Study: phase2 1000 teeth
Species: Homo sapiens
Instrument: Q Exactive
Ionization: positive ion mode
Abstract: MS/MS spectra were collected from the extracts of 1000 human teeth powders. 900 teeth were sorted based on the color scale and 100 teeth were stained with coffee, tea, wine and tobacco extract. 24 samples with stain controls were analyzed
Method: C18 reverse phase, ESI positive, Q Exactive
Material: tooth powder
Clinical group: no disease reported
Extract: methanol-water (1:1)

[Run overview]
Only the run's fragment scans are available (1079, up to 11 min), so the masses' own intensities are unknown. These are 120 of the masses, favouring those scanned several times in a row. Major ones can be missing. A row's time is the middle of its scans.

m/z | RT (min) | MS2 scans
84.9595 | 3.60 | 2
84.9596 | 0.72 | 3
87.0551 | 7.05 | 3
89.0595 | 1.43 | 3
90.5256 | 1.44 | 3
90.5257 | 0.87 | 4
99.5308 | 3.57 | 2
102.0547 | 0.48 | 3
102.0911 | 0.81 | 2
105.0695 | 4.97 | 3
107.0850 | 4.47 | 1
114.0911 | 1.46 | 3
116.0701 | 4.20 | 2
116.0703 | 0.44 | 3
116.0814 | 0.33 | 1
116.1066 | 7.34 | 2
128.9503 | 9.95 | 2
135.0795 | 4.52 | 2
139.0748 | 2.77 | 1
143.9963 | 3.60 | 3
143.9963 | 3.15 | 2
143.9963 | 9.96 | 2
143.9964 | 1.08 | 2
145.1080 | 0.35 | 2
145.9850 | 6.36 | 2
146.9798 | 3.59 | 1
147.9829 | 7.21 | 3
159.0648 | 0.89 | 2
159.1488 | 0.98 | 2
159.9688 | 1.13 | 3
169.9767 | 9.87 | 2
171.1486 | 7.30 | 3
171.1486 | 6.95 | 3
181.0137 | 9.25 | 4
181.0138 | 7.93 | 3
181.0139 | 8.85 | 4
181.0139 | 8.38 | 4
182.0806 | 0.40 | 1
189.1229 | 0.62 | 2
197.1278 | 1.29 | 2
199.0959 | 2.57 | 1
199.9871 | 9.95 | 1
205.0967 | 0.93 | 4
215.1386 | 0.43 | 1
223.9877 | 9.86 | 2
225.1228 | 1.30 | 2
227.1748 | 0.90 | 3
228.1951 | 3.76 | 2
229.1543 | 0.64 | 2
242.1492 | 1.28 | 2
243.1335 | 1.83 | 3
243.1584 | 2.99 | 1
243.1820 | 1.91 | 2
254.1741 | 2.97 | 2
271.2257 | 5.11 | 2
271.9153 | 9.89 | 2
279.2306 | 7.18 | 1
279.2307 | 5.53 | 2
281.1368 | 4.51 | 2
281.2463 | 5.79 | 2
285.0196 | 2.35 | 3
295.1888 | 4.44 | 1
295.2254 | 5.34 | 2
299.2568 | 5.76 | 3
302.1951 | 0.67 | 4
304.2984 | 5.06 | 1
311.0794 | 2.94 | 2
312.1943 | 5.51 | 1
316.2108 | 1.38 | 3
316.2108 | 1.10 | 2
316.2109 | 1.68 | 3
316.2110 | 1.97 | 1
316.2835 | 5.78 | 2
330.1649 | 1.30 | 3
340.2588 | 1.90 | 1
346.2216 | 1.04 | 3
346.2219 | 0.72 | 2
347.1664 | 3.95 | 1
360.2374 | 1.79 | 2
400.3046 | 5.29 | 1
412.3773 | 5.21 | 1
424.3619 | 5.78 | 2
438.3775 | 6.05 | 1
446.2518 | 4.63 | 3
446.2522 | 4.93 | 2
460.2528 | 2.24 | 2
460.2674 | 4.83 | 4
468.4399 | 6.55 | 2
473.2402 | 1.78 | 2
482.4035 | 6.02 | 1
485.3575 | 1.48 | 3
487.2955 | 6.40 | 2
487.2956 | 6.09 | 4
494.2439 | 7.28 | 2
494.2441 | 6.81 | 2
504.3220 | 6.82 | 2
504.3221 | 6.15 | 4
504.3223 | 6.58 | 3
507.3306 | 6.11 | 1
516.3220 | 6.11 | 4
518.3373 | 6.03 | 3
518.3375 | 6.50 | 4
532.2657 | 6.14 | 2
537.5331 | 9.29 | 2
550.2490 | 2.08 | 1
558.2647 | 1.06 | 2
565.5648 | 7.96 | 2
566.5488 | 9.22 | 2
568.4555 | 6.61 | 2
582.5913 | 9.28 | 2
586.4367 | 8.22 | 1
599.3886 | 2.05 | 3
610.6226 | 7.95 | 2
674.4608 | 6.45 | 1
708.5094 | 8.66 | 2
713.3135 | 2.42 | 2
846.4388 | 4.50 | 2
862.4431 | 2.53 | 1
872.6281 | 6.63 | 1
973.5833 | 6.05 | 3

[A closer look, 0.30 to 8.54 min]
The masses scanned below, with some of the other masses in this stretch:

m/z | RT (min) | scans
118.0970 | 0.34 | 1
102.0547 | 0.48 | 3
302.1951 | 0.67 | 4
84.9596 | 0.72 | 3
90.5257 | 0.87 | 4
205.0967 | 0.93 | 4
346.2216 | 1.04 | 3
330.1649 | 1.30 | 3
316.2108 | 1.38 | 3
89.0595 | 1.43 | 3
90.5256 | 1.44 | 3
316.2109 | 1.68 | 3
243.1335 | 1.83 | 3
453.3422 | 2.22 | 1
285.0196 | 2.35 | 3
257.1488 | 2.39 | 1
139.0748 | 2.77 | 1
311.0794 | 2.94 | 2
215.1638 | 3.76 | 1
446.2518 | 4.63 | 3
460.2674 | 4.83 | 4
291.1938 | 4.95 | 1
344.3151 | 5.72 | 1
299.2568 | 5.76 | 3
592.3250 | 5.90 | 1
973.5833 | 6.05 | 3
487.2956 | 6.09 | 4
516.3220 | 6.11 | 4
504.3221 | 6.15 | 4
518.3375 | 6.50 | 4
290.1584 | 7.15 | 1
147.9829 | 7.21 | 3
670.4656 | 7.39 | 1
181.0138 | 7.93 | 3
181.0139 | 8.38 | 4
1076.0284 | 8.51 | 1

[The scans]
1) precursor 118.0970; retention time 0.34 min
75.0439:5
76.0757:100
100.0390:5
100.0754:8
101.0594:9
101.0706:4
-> Likely formula C4H11N3O ([M+H]+, ion C4H12N3O+). Estimated probability 0.94. Class: Organonitrogen compounds.
Annotated peaks: 76.0757 C3H10NO+ (loss of CH2N2) | 101.0706 C4H9N2O+ (loss of NH3)
Structure candidates for C4H11N3O [M+H]+, most likely first: 2-(3-hydroxypropyl)guanidine, N=C(N)NCCCO 0.19 | 1-(2-hydroxyethyl)-1-methylguanidine, CN(CCO)C(=N)N 0.15 | other 0.66

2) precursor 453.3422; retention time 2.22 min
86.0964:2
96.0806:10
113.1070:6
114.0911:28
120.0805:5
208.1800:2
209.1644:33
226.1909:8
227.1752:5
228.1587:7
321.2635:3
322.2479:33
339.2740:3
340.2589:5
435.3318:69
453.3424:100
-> Composition C24H45N4O4+; not identified further. Estimated probability 0.99. Class: Lactams.
Annotated peaks: 96.0806 C6H10N+ | 113.1070 C6H13N2+ | 114.0911 C6H12NO+ | 120.0805 C8H10N+ | 209.1644 C12H21N2O+ | 226.1909 C12H24N3O+ | 227.1752 C12H23N2O2+ | 228.1587 C12H22NO3+ | 322.2479 C18H32N3O2+ | 339.2740 C18H35N4O2+ | 340.2589 C18H34N3O3+ | 435.3318 C24H43N4O3+ (loss of H2O) | 453.3424 precursor

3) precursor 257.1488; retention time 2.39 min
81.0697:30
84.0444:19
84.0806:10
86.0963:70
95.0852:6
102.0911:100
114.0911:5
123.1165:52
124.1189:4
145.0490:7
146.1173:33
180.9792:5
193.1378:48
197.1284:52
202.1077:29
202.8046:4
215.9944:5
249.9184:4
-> Composition C12H21N2O4+; not identified further. Estimated probability 0.99. Class: Carboxylic acids and derivatives.
Annotated peaks: 81.0697 C6H9+ | 84.0444 C4H6NO+ | 84.0806 C5H10N+ | 86.0963 C5H12N+ | 95.0852 C7H11+ | 102.0911 C5H12NO+ | 114.0911 C6H12NO+ | 123.1165 C9H15+ | 145.0490 C6H9O4+ | 146.1173 C7H16NO2+ | 197.1284 C10H17N2O2+ (loss of C2H4O2) | 202.1077 C9H16NO4+ (loss of C3H5N)
Structure candidates for C12H20N2O4 [M+H]+, most likely first: Pyroglutamylleucine methyl ester, COC(=O)C(CC(C)C)NC(=O)C1CCC(=O)N1 0.18 | other 0.82

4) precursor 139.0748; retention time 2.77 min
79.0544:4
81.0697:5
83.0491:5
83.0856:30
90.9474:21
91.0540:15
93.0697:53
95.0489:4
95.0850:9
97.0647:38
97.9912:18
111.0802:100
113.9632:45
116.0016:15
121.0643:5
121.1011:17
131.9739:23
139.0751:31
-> Composition C8H11O2+; not identified further. Estimated probability 1.00.
Annotated peaks: 79.0544 C6H7+ (loss of C2H4O2) | 81.0697 C6H9+ (loss of C2H2O2) | 83.0491 C5H7O+ (loss of C3H4O) | 83.0856 C6H11+ (loss of C2O2) | 91.0540 C7H7+ (loss of CH4O2) | 93.0697 C7H9+ (loss of CH2O2) | 95.0489 C6H7O+ (loss of C2H4O) | 95.0850 C7H11+ (loss of CO2) | 97.0647 C6H9O+ (loss of C2H2O) | 111.0802 C7H11O+ (loss of CO) | 121.0643 C8H9O+ (loss of H2O) | 139.0751 precursor

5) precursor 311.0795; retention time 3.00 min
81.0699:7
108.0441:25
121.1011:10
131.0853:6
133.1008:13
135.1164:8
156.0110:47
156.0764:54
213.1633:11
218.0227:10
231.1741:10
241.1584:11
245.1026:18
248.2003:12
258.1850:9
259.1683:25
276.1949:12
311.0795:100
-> Likely Sulfadimethoxine, COc1cc(NS(=O)(=O)c2ccc(N)cc2)nc(OC)n1 or a close isomer (C12H14N4O4S, [M+H]+). Estimated probability 0.87. Class: Benzene and substituted derivatives.
Annotated peaks: 81.0699 C6H9+ | 108.0441 C6H6NO+ | 121.1011 C9H13+ | 131.0853 C10H11+ | 133.1008 C10H13+ | 135.1164 C10H15+ | 156.0110 C6H6NO2S+ | 156.0764 C6H10N3O2+ | 218.0227 C6H8N3O4S+ (loss of C6H7N) | 245.1026 C12H13N4O2+ (loss of H2O2S) | 311.0795 precursor
Structure candidates for C12H14N4O4S [M+H]+, most likely first: Sulfadimethoxine, COc1cc(NS(=O)(=O)c2ccc(N)cc2)nc(OC)n1 0.45 | sulphamoprine, COc1cc(OC)nc(NS(=O)(=O)c2ccc(N)cc2)n1 0.13 | Sulfadoxine, COc1ncnc(NS(=O)(=O)c2ccc(N)cc2)c1OC 0.07 | other 0.35

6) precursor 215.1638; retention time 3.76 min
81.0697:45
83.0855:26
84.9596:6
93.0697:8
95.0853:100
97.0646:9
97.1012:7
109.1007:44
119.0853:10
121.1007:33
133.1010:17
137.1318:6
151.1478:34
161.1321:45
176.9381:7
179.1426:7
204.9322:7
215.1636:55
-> Likely formula C12H22O3 ([M+H]+, ion C12H23O3+). Estimated probability 0.87.
Annotated peaks: 81.0697 C6H9+ | 83.0855 C6H11+ | 93.0697 C7H9+ | 95.0853 C7H11+ | 97.0646 C6H9O+ | 97.1012 C7H13+ | 109.1007 C8H13+ | 119.0853 C9H11+ | 121.1007 C9H13+ | 133.1010 C10H13+ | 137.1318 C10H17+ (loss of C2H6O3) | 151.1478 C11H19+ (loss of CH2O2 + H2O) | 161.1321 C12H17+ (loss of 3 H2O) | 179.1426 C12H19O+ (loss of 2 H2O) | 215.1636 precursor

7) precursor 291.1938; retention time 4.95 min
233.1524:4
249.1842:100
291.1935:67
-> Composition C18H27O3+; not identified further. Estimated probability 0.98.
Annotated peaks: 233.1524 C15H21O2+ (loss of C3H6O) | 249.1842 C16H25O2+ (loss of C2H2O) | 291.1935 precursor

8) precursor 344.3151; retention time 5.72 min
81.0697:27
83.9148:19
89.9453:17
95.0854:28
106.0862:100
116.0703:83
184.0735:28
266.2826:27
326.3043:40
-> Likely formula C20H41NO3 ([M+H]+, ion C20H42NO3+). Estimated probability 0.92.
Annotated peaks: 81.0697 C6H9+ | 95.0854 C7H11+ | 106.0862 C4H12NO2+ | 116.0703 C5H10NO2+ | 266.2826 C18H36N+ (loss of C2H6O3) | 326.3043 C20H40NO2+ (loss of H2O)

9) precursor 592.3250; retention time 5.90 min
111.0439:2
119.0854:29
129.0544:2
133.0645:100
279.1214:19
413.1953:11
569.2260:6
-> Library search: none. Formula candidates: C35H46NO7+ 0.65. Under C35H46NO7+: assigned ions: 413.1953 C24H29O6+, 279.1214 C15H19O5+, 133.0645 C9H9O+, 119.0854 C9H11+.

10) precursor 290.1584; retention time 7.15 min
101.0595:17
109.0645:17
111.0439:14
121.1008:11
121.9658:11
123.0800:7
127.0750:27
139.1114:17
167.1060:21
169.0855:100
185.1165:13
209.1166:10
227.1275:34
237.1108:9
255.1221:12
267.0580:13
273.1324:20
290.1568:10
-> Composition C13H24NO6+; not identified further. Estimated probability 0.99.
Annotated peaks: 101.0595 C5H9O2+ | 109.0645 C7H9O+ | 111.0439 C6H7O2+ | 121.1008 C9H13+ | 123.0800 C8H11O+ | 127.0750 C7H11O2+ | 139.1114 C9H15O+ | 167.1060 C10H15O2+ | 169.0855 C9H13O3+ | 185.1165 C10H17O3+ | 209.1166 C12H17O3+ | 227.1275 C12H19O4+ (loss of CH5NO2) | 237.1108 C13H17O4+ (loss of 2 H2O + NH3) | 255.1221 C13H19O5+ (loss of H2O + NH3) | 273.1324 C13H21O6+ (loss of NH3) | 290.1568 precursor

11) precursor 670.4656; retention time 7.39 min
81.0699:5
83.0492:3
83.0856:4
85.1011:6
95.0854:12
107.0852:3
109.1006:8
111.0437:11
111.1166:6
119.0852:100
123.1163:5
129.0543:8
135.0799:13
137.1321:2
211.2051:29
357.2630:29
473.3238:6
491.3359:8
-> Best ion formula, uncertain: C40H64NO7+. This scan alone may not settle the call. Estimated probability 0.72.
Annotated peaks: 81.0699 C6H9+ | 83.0856 C6H11+ | 85.1011 C6H13+ | 95.0854 C7H11+ | 109.1006 C8H13+ | 111.0437 C6H7O2+ | 111.1166 C8H15+ | 119.0852 C9H11+ | 123.1163 C9H15+ | 129.0543 C6H9O3+ | 135.0799 C9H11O+ | 211.2051 C14H27O+ | 357.2630 C20H37O5+ | 473.3238 C29H45O5+ | 491.3359 C29H47O6+

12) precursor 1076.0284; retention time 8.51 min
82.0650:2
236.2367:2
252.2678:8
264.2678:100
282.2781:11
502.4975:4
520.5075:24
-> Composition C68H135N2O6+; not identified further. Estimated probability 1.00. Class: Sphingolipids.
Annotated peaks: 252.2678 C17H34N+ | 264.2678 C18H34N+ | 282.2781 C18H36NO+

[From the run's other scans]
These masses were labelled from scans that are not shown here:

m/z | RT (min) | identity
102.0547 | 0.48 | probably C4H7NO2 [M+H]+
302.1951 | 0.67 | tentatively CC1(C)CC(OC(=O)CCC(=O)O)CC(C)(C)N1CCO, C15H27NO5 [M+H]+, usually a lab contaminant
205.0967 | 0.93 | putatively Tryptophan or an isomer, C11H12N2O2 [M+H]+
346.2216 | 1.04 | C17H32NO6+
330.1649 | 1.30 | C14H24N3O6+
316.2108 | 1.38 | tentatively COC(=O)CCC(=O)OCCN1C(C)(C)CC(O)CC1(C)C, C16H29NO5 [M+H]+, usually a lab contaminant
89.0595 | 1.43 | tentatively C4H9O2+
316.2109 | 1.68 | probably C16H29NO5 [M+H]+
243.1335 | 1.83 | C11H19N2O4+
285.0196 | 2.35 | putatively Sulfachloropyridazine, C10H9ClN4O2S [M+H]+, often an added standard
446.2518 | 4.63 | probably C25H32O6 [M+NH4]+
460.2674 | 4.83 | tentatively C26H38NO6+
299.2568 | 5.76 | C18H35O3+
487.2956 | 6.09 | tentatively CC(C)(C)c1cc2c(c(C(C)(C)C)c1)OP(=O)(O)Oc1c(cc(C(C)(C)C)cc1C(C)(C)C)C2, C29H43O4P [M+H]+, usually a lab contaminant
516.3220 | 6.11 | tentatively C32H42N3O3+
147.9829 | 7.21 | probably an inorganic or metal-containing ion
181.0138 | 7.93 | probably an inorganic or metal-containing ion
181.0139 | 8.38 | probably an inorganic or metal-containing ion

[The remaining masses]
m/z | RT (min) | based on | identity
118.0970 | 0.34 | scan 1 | probably C4H11N3O [M+H]+
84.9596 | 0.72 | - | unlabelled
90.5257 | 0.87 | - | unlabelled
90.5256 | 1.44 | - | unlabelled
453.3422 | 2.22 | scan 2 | C24H45N4O4+
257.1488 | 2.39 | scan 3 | C12H21N2O4+
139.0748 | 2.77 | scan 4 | C8H11O2+
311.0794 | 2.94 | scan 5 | likely Sulfadimethoxine or an isomer, C12H14N4O4S [M+H]+, often an added standard
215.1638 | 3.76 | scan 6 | probably C12H22O3 [M+H]+
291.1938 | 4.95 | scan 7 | C18H27O3+
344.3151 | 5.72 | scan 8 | probably C20H41NO3 [M+H]+
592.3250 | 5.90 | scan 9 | unlabelled
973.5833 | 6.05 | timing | probably [2M+H]+ of the molecule that gives 487.2956 (C29H43O4P), usually a lab contaminant
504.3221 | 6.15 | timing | probably [M+NH4]+ of the molecule that gives 487.2956 (C29H43O4P), usually a lab contaminant
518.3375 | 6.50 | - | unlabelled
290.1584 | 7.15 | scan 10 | C13H24NO6+
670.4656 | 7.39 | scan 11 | tentatively C40H64NO7+
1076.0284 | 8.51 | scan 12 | C68H135N2O6+

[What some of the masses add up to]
- At 6.09 min, 3 masses probably come from one molecule, tentatively CC(C)(C)c1cc2c(c(C(C)(C)C)c1)OP(=O)(O)Oc1c(cc(C(C)(C)C)cc1C(C)(C)C)C2 (C29H43O4P), usually a lab contaminant: 487.2956 [M+H]+, 504.3221 [M+NH4]+ and 973.5833 [2M+H]+.